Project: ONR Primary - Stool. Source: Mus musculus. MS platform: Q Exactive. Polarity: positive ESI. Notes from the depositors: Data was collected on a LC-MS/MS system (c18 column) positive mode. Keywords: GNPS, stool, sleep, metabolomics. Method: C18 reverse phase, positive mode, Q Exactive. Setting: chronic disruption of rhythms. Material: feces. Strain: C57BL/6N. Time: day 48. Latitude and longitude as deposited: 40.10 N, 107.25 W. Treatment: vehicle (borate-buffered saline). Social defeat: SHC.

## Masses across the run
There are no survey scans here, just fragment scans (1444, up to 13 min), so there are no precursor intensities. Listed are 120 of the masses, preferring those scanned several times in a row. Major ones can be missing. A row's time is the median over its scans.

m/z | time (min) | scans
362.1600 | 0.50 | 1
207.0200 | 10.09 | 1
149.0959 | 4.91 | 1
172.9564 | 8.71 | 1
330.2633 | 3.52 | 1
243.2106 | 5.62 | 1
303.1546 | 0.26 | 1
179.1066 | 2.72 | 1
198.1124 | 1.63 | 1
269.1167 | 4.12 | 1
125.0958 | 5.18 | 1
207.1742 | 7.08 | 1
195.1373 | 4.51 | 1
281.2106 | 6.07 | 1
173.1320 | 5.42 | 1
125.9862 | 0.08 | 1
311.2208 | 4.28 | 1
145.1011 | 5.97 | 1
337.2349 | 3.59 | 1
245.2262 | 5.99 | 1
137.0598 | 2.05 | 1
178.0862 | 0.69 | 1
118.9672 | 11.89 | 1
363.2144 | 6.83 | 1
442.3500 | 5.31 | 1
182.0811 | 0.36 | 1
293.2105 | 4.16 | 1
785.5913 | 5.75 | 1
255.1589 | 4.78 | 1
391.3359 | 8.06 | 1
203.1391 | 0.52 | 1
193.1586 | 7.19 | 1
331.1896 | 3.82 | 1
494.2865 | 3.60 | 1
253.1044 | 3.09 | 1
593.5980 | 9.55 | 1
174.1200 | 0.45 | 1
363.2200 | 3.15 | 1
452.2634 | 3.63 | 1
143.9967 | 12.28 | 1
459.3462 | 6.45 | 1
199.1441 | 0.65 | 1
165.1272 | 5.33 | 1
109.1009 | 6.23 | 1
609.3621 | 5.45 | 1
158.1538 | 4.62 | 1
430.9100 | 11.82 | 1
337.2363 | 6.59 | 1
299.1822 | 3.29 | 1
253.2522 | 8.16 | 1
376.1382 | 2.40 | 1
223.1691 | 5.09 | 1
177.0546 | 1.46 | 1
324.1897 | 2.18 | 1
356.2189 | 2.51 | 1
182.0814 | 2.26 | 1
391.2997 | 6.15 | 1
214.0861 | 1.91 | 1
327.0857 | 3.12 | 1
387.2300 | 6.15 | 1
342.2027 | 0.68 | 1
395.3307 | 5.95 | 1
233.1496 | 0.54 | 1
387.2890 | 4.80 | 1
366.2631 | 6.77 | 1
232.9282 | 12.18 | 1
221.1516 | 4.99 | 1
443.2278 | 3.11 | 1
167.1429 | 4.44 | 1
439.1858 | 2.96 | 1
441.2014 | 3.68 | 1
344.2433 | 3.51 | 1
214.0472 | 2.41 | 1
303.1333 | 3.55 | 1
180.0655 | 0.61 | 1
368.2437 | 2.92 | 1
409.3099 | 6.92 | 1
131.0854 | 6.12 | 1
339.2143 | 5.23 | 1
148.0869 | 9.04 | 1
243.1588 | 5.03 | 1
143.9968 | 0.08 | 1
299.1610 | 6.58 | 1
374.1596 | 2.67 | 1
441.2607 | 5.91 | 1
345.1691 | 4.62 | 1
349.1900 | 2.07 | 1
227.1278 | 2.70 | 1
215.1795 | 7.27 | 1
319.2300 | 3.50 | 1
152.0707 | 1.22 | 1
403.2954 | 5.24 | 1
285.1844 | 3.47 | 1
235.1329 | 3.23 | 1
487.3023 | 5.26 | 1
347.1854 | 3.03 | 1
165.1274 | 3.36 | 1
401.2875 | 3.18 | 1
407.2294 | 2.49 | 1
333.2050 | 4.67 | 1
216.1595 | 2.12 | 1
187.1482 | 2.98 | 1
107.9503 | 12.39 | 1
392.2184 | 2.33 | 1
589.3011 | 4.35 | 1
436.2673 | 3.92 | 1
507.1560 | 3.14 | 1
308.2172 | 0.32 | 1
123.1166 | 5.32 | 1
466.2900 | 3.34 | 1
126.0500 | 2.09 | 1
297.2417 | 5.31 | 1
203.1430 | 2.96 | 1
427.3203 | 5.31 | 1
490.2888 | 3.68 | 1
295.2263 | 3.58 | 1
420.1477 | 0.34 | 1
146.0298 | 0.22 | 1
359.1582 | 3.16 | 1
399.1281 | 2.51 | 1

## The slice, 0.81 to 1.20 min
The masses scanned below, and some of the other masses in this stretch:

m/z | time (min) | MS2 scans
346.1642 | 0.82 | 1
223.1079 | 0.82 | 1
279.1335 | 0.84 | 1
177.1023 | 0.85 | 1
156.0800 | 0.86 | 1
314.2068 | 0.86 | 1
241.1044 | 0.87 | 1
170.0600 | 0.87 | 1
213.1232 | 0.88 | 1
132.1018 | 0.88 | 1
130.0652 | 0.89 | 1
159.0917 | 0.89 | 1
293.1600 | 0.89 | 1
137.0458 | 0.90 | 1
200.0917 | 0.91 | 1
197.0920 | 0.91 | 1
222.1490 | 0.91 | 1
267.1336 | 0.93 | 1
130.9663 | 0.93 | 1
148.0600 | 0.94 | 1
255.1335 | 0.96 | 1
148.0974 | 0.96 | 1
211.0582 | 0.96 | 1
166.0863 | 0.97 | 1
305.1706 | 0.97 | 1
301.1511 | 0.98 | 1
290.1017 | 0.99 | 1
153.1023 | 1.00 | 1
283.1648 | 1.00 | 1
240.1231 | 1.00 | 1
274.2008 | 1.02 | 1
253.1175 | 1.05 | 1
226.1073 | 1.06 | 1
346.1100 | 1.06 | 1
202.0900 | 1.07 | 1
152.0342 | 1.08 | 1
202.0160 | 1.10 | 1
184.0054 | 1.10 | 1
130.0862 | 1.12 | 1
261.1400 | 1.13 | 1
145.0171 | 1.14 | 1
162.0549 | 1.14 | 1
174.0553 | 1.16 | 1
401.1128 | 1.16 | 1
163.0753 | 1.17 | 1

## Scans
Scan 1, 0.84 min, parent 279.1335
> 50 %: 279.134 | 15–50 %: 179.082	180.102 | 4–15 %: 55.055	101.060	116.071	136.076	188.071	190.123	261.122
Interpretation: Likely formula C14H18N2O4 ([M+H]+, ion C14H19N2O4+).
Peak formulas, by exact mass: 279.134 = C14H19N2O4+ (precursor) | 190.123 = C12H16NO+ (C2H3NO3 lost) | 188.071 = C11H10NO2+ (C3H9NO2 lost) | 180.102 = C10H14NO2+ (C4H5NO2 lost) | 179.082 = C9H11N2O2+ (C5H8O2 lost) | 136.076 = C8H10NO+ (C6H9NO3 lost) | 116.071 = C5H10NO2+ (C9H9NO2 lost) | 101.060 = C5H9O2+ (C9H10N2O2 lost) | 55.055 = C4H7+

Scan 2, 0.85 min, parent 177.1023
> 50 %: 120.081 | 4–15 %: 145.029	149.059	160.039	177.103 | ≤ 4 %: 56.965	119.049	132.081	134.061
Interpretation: Composition C10H13N2O+; not identified further.
Peak formulas, by exact mass: 177.103 = C10H13N2O+ (precursor) | 120.081 = C8H10N+ (C2H3NO lost)
Chance of each structure for C10H12N2O [M+H]+: 2-amino-1-(2,3-dihydroindol-1-yl)ethanone, NCC(=O)N1CCc2ccccc21 0.13 | none of these 0.87

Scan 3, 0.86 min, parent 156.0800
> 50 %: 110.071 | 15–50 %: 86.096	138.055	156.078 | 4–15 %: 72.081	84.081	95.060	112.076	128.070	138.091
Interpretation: Not annotated.

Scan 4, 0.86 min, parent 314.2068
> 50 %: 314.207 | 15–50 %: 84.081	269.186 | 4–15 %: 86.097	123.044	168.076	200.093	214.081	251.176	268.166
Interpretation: Ion formula probably C15H28N3O4+. A better scan would help confirm this.
Peak formulas, by exact mass: 314.207 = C15H28N3O4+ (precursor) | 269.186 = C14H25N2O3+ (CH3NO lost) | 268.166 = C13H22N3O3+ (C2H6O lost) | 251.176 = C14H23N2O2+ (CH5NO2 lost) | 214.081 = C8H12N3O4+ (C7H16 lost) | 200.093 = C9H14NO4+ (C6H14N2 lost) | 168.076 = C7H10N3O2+ (C8H18O2 lost) | 123.044 = C7H7O2+ (C8H21N3O2 lost) | 86.097 = C5H12N+ | 84.081 = C5H10N+

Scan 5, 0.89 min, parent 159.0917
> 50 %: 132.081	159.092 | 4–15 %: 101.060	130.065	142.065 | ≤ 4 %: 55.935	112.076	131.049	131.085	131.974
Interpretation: Likely formula C10H10N2 ([M+H]+, ion C10H11N2+).
Peak formulas, by exact mass: 159.092 = C10H11N2+ (precursor) | 142.065 = C10H8N+ (NH3 lost) | 132.081 = C9H10N+ (HCN lost) | 130.065 = C9H8N+ (CH3N lost)
Chance of each structure for C10H10N2 [M+H]+: 1,2,3,4-tetrahydropyrrolo[2,3-b]indole, c1ccc2c3c([nH]c2c1)NCC3 0.14 | none of these 0.86

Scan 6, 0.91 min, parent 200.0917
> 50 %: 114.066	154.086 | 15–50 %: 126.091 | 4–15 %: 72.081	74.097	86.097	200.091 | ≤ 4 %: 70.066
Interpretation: Composition C9H14NO4+; not identified further.
Peak formulas, by exact mass: 200.091 = C9H14NO4+ (precursor) | 154.086 = C8H12NO2+ (CH2O2 lost) | 126.091 = C7H12NO+ (C2H2O3 lost) | 86.097 = C5H12N+ (C4H2O4 lost) | 72.081 = C4H10N+ (C5H4O4 lost)
Chance of each structure for C9H13NO4 [M+H]+: 1-(2-oxopropanoyl)piperidine-2-carboxylic acid, CC(=O)C(=O)N1CCCCC1C(=O)O 0.14 | none of these 0.86

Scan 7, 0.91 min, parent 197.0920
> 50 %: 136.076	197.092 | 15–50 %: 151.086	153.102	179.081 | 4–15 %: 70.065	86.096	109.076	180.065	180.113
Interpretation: Composition C9H13N2O3+; not identified further.
Peak formulas, by exact mass: 197.092 = C9H13N2O3+ (precursor) | 180.065 = C9H10NO3+ (NH3 lost) | 179.081 = C9H11N2O2+ (H2O lost) | 153.102 = C8H13N2O+ (CO2 lost) | 151.086 = C8H11N2O+ (CH2O2 lost) | 136.076 = C8H10NO+ (CH3NO2 lost) | 109.076 = C6H9N2+ (C3H4O3 lost) | 70.065 = C4H8N+ (C5H5NO3 lost)

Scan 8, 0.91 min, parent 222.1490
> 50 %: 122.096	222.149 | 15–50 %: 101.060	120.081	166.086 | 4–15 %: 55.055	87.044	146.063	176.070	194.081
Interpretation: Composition C13H20NO2+; not identified further.
Peak formulas, by exact mass: 222.149 = C13H20NO2+ (precursor) | 166.086 = C9H12NO2+ (C4H8 lost) | 122.096 = C8H12N+ (C5H8O2 lost) | 120.081 = C8H10N+ (C5H10O2 lost) | 101.060 = C5H9O2+ (C8H11N lost) | 87.044 = C4H7O2+ (C9H13N lost) | 55.055 = C4H7+ (C9H13NO2 lost)

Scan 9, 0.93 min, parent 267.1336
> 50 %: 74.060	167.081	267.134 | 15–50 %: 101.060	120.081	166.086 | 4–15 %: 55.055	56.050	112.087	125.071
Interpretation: Likely formula C13H18N2O4 ([M+H]+, ion C13H19N2O4+). Likely class: Carboxylic acids and derivatives.
Peak formulas, by exact mass: 267.134 = C13H19N2O4+ (precursor) | 167.081 = C8H11N2O2+ (C5H8O2 lost) | 166.086 = C9H12NO2+ (C4H7NO2 lost) | 125.071 = C6H9N2O+ (C7H10O3 lost) | 120.081 = C8H10N+ (C5H9NO4 lost) | 101.060 = C5H9O2+ (C8H10N2O2 lost) | 74.060 = C3H8NO+ (C10H11NO3 lost) | 56.050 = C3H6N+ | 55.055 = C4H7+

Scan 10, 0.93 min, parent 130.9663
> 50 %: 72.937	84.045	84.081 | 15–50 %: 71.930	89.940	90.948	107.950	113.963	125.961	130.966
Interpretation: Likely inorganic or metal-containing ion.

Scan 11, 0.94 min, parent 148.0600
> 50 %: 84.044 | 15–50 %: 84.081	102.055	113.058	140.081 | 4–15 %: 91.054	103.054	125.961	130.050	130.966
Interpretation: Likely formula C5H9NO4 ([M+H]+, ion C5H10NO4+).
Peak formulas, by exact mass: 130.050 = C5H8NO3+ (H2O lost) | 102.055 = C4H8NO2+ (CH2O2 lost) | 84.044 = C4H6NO+ (CH2O2 + H2O lost)
Chance of each structure for C5H9NO4 [M+H]+: glutamic acid, NC(CCC(=O)O)C(=O)O 0.33 | threo-beta-Methylaspartic acid, CC(C(=O)O)C(N)C(=O)O 0.07 | none of these 0.60

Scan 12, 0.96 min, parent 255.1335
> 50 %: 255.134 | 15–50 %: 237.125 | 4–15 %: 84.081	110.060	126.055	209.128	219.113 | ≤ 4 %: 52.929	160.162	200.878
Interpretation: Composition C12H19N2O4+; not identified further.

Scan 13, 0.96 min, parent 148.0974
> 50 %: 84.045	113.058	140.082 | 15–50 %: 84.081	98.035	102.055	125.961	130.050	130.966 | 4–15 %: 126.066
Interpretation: Ion formula probably C6H14NO3+. A better scan would help confirm this.

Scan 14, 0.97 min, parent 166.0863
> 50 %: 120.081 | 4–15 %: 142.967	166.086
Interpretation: Composition C9H12NO2+; not identified further. Likely class: Carboxylic acids and derivatives.
Peak formulas, by exact mass: 166.086 = C9H12NO2+ (precursor) | 120.081 = C8H10N+ (CH2O2 lost)

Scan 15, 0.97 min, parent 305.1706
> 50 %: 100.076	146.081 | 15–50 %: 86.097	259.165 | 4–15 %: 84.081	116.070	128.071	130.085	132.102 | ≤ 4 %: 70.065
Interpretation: Likely formula C13H24N2O6 ([M+H]+, ion C13H25N2O6+). Likely class: Carboxylic acids and derivatives.
Peak formulas, by exact mass: 259.165 = C12H23N2O4+ (CH2O2 lost) | 146.081 = C6H12NO3+ (C7H13NO3 lost) | 132.102 = C6H14NO2+ (C7H11NO4 lost) | 130.085 = C6H12NO2+ (C7H13NO4 lost) | 128.071 = C6H10NO2+ (C7H15NO4 lost) | 116.070 = C5H10NO2+ (C8H15NO4 lost) | 100.076 = C5H10NO+ | 86.097 = C5H12N+ | 84.081 = C5H10N+
Chance of each structure for C13H24N2O6 [M+H]+: CCC(C)C(NC(=O)C(NC(C)C(=O)O)C(C)O)C(=O)O (in silico) 0.05 | CCC(C)C(NC(=O)C(C)NC(C(=O)O)C(C)O)C(=O)O (in silico) 0.05 | none of these 0.90

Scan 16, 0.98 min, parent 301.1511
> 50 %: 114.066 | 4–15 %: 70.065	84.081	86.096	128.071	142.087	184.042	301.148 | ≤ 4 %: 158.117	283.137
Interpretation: Tentative formulas, best first: C12H21N4O5+ 0.48. Fragments with one fitting formula: 142.087 C7H12NO2+, 114.066 C4H8N3O+, 86.096 C5H12N+, 84.081 C5H10N+.

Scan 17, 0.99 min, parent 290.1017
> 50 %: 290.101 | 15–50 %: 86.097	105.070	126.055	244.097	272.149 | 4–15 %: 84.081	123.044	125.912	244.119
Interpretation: Ion formula probably C15H16NO5+.
Peak formulas, by exact mass: 290.101 = C15H16NO5+ (precursor) | 244.097 = C14H14NO3+ (CH2O2 lost) | 126.055 = C6H8NO2+ (C9H8O3 lost) | 123.044 = C7H7O2+ (C8H9NO3 lost) | 105.070 = C8H9+ (C7H7NO5 lost) | 84.081 = C5H10N+

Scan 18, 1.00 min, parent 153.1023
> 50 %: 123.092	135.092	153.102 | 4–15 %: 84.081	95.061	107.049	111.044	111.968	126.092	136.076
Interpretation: Composition C8H13N2O+; not identified further.
Peak formulas, by exact mass: 153.102 = C8H13N2O+ (precursor) | 136.076 = C8H10NO+ (NH3 lost) | 135.092 = C8H11N2+ (H2O lost) | 126.092 = C7H12NO+ (HCN lost) | 123.092 = C7H11N2+ (CH2O lost) | 107.049 = C7H7O+ (CH6N2 lost) | 95.061 = C5H7N2+ (C3H6O lost) | 84.081 = C5H10N+ (C3H3NO lost)
Chance of each structure for C8H12N2O [M+H]+: 2-(3,6-dimethylpyrazin-2-yl)ethanol, Cc1cnc(C)c(CCO)n1 0.12 | Cc1cnc(CCO)c(C)n1 (in silico) 0.04 | none of these 0.84

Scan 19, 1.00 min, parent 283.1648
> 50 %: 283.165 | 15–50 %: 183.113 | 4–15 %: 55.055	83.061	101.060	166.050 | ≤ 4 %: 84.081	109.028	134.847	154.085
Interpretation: Ion formula probably C14H23N2O4+.
Peak formulas, by exact mass: 283.165 = C14H23N2O4+ (precursor) | 183.113 = C9H15N2O2+ (C5H8O2 lost) | 166.050 = C8H8NO3+ (C6H15NO lost) | 154.085 = C8H12NO2+ (C6H11NO2 lost) | 109.028 = C6H5O2+ (C8H18N2O2 lost) | 101.060 = C5H9O2+ (C9H14N2O2 lost) | 84.081 = C5H10N+ (C9H13NO4 lost) | 83.061 = C4H7N2+ | 55.055 = C4H7+
Chance of each structure for C14H23N2O4 [M]+: Cc1n(CCCCC(=O)O)cc[n+]1CCCCC(=O)O (in silico) 0.16 | none of these 0.84

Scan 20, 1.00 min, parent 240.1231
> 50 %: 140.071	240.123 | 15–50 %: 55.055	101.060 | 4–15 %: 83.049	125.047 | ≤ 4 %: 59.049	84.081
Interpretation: Composition C12H18NO4+; not identified further.
Peak formulas, by exact mass: 240.123 = C12H18NO4+ (precursor) | 140.071 = C7H10NO2+ (C5H8O2 lost) | 101.060 = C5H9O2+ (C7H9NO2 lost) | 83.049 = C5H7O+ (C7H11NO3 lost) | 59.049 = C3H7O+ (C9H11NO3 lost) | 55.055 = C4H7+ (C8H11NO4 lost)
Chance of each structure for C12H17NO4 [M+H]+: CCc1c(O)c(=O)ccn1CCCCC(=O)O (in silico) 0.17 | none of these 0.83

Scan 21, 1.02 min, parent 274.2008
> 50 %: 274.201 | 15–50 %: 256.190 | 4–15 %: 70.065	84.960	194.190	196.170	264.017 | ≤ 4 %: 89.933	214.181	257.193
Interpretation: Ion formula probably C14H28NO4+.
Peak formulas, by exact mass: 274.201 = C14H28NO4+ (precursor) | 256.190 = C14H26NO3+ (H2O lost) | 196.170 = C12H22NO+ (C2H6O3 lost) | 194.190 = C13H24N+ (CH4O4 lost) | 70.065 = C4H8N+
Chance of each structure for C14H27NO4 [M+H]+: CC1NC(CCCCCC(O)CC(=O)O)CCC1O (in silico) 0.10 | none of these 0.90

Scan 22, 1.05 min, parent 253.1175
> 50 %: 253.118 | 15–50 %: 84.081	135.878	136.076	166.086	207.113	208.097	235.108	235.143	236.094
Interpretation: Ion formula probably C12H17N2O4+.
Peak formulas, by exact mass: 253.118 = C12H17N2O4+ (precursor) | 235.108 = C12H15N2O3+ (H2O lost) | 208.097 = C11H14NO3+ (CH3NO lost) | 207.113 = C11H15N2O2+ (CH2O2 lost) | 166.086 = C9H12NO2+ (C3H5NO2 lost) | 136.076 = C8H10NO+ (C4H7NO3 lost) | 84.081 = C5H10N+ (C7H7NO4 lost)

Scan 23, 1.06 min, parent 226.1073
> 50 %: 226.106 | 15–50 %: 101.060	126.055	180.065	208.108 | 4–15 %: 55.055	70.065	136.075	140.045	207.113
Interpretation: Ion formula probably C11H16NO4+.
Peak formulas, by exact mass: 226.106 = C11H16NO4+ (precursor) | 180.065 = C9H10NO3+ (C2H6O lost) | 136.075 = C8H10NO+ (C3H6O3 lost) | 126.055 = C6H8NO2+ (C5H8O2 lost) | 101.060 = C5H9O2+ (C6H7NO2 lost) | 70.065 = C4H8N+ (C7H8O4 lost) | 55.055 = C4H7+ (C7H9NO4 lost)

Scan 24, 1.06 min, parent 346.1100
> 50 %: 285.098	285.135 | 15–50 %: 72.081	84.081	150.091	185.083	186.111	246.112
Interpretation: Fragments with one fitting formula: 150.091 C9H12NO+, 84.081 C5H10N+, 72.081 C4H10N+. Often a marker: 84.081 (lysine or pipecolate immonium); isomers are possible.

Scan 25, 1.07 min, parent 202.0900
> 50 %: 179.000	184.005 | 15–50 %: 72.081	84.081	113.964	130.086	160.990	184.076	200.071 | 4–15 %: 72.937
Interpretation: Ion formula probably C8H13N2O4+. What was isolated is the M+1 isotope of that ion.

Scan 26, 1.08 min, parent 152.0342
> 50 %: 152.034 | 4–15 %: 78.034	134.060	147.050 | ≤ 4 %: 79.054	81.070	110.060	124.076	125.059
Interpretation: Composition C7H6NO3+; not identified further. A better scan would help confirm this.

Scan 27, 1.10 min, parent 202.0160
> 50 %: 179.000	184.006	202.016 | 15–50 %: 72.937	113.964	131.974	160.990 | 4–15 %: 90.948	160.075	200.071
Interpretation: Likely iron adduct ion: FeC6H12NO3+.

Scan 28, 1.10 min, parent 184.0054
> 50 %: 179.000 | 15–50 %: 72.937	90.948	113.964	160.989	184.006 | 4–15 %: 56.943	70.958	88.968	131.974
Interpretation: Likely inorganic or metal-containing ion.

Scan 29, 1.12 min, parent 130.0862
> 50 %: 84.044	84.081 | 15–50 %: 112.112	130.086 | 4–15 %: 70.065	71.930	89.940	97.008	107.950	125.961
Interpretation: Likely formula C6H11NO2 ([M+H]+, ion C6H12NO2+). Likely class: Carboxylic acids and derivatives.
Peak formulas, by exact mass: 130.086 = C6H12NO2+ (precursor) | 84.081 = C5H10N+ (CH2O2 lost) | 84.044 = C4H6NO+ (C2H6O lost) | 70.065 = C4H8N+ (C2H4O2 lost)
Chance of each structure for C6H11NO2 [M+H]+: Pipecolic acid, O=C(O)C1CCCCN1 0.24 | N-Methyl-L-proline, CN1CCCC1C(=O)O 0.04 | none of these 0.72

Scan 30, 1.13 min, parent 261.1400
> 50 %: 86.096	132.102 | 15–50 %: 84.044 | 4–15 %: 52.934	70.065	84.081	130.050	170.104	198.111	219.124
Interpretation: Fragments with one fitting formula: 132.102 C6H14NO2+, 84.081 C5H10N+, 70.065 C4H8N+.

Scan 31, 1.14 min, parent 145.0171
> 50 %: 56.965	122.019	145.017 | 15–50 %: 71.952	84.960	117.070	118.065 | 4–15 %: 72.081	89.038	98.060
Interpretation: Unassigned.

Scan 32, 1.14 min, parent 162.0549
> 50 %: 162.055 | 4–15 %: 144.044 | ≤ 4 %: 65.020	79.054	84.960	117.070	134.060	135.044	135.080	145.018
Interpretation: Likely formula C9H7NO2 ([M+H]+, ion C9H8NO2+).
Peak formulas, by exact mass: 162.055 = C9H8NO2+ (precursor) | 144.044 = C9H6NO+ (H2O lost) | 135.044 = C8H7O2+ (HCN lost) | 134.060 = C8H8NO+ (CO lost) | 79.054 = C6H7+ (C3HNO2 lost)
Chance of each structure for C9H7NO2 [M+H]+: 3-iminoindene-2,5-diol, N=C1C(O)=Cc2ccc(O)cc21 0.17 | Quinoline-4,8-diol, Oc1ccnc2c(O)cccc12 0.10 | 7-isocyano-1-oxaspiro[4.4]nona-3,6-dien-2-one, [C-]#[N+]C1=CC2(C=CC(=O)O2)CC1 0.05 | Jineol, Oc1cnc2c(O)cccc2c1 0.05 | none of these 0.63

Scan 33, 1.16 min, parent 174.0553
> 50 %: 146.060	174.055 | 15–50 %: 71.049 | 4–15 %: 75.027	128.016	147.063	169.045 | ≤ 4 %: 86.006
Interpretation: Tentatively 2-quinolinecarboxylic acid, O=C(O)c1ccc2ccccc2n1 (C10H7NO2, [M+H]+).
Peak formulas, by exact mass: 174.055 = C10H8NO2+ (precursor) | 146.060 = C9H8NO+ (CO lost)
Chance of each structure for C10H7NO2 [M+H]+: 2-quinolinecarboxylic acid, O=C(O)c1ccc2ccccc2n1 0.61 | none of these 0.39

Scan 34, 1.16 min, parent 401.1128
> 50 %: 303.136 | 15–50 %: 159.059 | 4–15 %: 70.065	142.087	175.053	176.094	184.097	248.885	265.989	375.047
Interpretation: Tentatively S-acetylphosphopantotheine, CC(=O)SCCNC(=O)CCNC(=O)C(O)C(C)(C)COP(=O)(O)O (C13H25N2O8PS, [M+H]+). Likely class: Carboxylic acids and derivatives.
Peak formulas, by exact mass: 303.136 = C13H23N2O4S+ (H3PO4 lost) | 184.097 = C9H14NO3+ | 175.053 = C6H11N2O2S+ | 159.059 = C6H11N2OS+ | 142.087 = C7H12NO2+ | 70.065 = C4H8N+
Chance of each structure for C13H25N2O8PS [M+H]+: S-acetylphosphopantotheine, CC(=O)SCCNC(=O)CCNC(=O)C(O)C(C)(C)COP(=O)(O)O 0.64 | none of these 0.36

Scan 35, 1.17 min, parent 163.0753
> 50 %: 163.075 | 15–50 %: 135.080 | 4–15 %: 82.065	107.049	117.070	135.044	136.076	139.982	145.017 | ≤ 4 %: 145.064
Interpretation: Composition C10H11O2+; not identified further.

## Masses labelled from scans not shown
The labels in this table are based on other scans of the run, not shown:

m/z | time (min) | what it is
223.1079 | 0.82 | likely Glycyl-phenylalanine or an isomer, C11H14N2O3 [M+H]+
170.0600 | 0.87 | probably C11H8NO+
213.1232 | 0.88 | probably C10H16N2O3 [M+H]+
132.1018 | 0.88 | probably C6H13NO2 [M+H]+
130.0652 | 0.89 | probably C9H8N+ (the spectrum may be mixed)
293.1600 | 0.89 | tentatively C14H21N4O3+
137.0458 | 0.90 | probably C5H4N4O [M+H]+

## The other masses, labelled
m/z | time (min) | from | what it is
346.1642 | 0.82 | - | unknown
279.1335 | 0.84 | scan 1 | probably C14H18N2O4 [M+H]+
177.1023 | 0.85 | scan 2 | C10H13N2O+
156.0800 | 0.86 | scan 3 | unknown
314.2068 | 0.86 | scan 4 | tentatively C15H28N3O4+
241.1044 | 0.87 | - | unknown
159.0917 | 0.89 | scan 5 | probably C10H10N2 [M+H]+
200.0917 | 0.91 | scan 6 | C9H14NO4+
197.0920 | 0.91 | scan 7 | C9H13N2O3+
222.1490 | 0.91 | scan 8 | C13H20NO2+
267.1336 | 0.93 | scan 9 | probably C13H18N2O4 [M+H]+
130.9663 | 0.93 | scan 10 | probably an inorganic or metal-containing ion
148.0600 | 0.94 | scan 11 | probably C5H9NO4 [M+H]+
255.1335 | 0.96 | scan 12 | probably C12H19N2O4+
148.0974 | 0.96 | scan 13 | tentatively C6H14NO3+
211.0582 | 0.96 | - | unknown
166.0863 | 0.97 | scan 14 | C9H12NO2+
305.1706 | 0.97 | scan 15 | probably C13H24N2O6 [M+H]+
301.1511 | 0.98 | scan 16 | unknown
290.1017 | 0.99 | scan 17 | tentatively C15H16NO5+
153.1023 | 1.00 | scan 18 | C8H13N2O+
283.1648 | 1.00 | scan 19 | tentatively C14H23N2O4+
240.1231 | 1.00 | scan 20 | C12H18NO4+
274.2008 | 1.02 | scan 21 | tentatively C14H28NO4+
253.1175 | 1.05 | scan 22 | tentatively C12H17N2O4+
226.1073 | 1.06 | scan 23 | tentatively C11H16NO4+
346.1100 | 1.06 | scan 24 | unknown
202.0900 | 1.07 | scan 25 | perhaps an isotope peak of C8H13N2O4+
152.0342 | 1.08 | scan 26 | probably C7H6NO3+
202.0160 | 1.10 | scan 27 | probably an iron adduct ion
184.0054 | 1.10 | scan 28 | probably an inorganic or metal-containing ion
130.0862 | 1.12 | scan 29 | probably C6H11NO2 [M+H]+
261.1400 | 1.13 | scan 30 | unknown
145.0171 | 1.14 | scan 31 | unknown
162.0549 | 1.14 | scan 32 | probably C9H7NO2 [M+H]+
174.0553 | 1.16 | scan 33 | tentatively 2-quinolinecarboxylic acid, C10H7NO2 [M+H]+
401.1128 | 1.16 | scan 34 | tentatively S-acetylphosphopantotheine, C13H25N2O8PS [M+H]+
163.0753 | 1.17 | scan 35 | probably C10H11O2+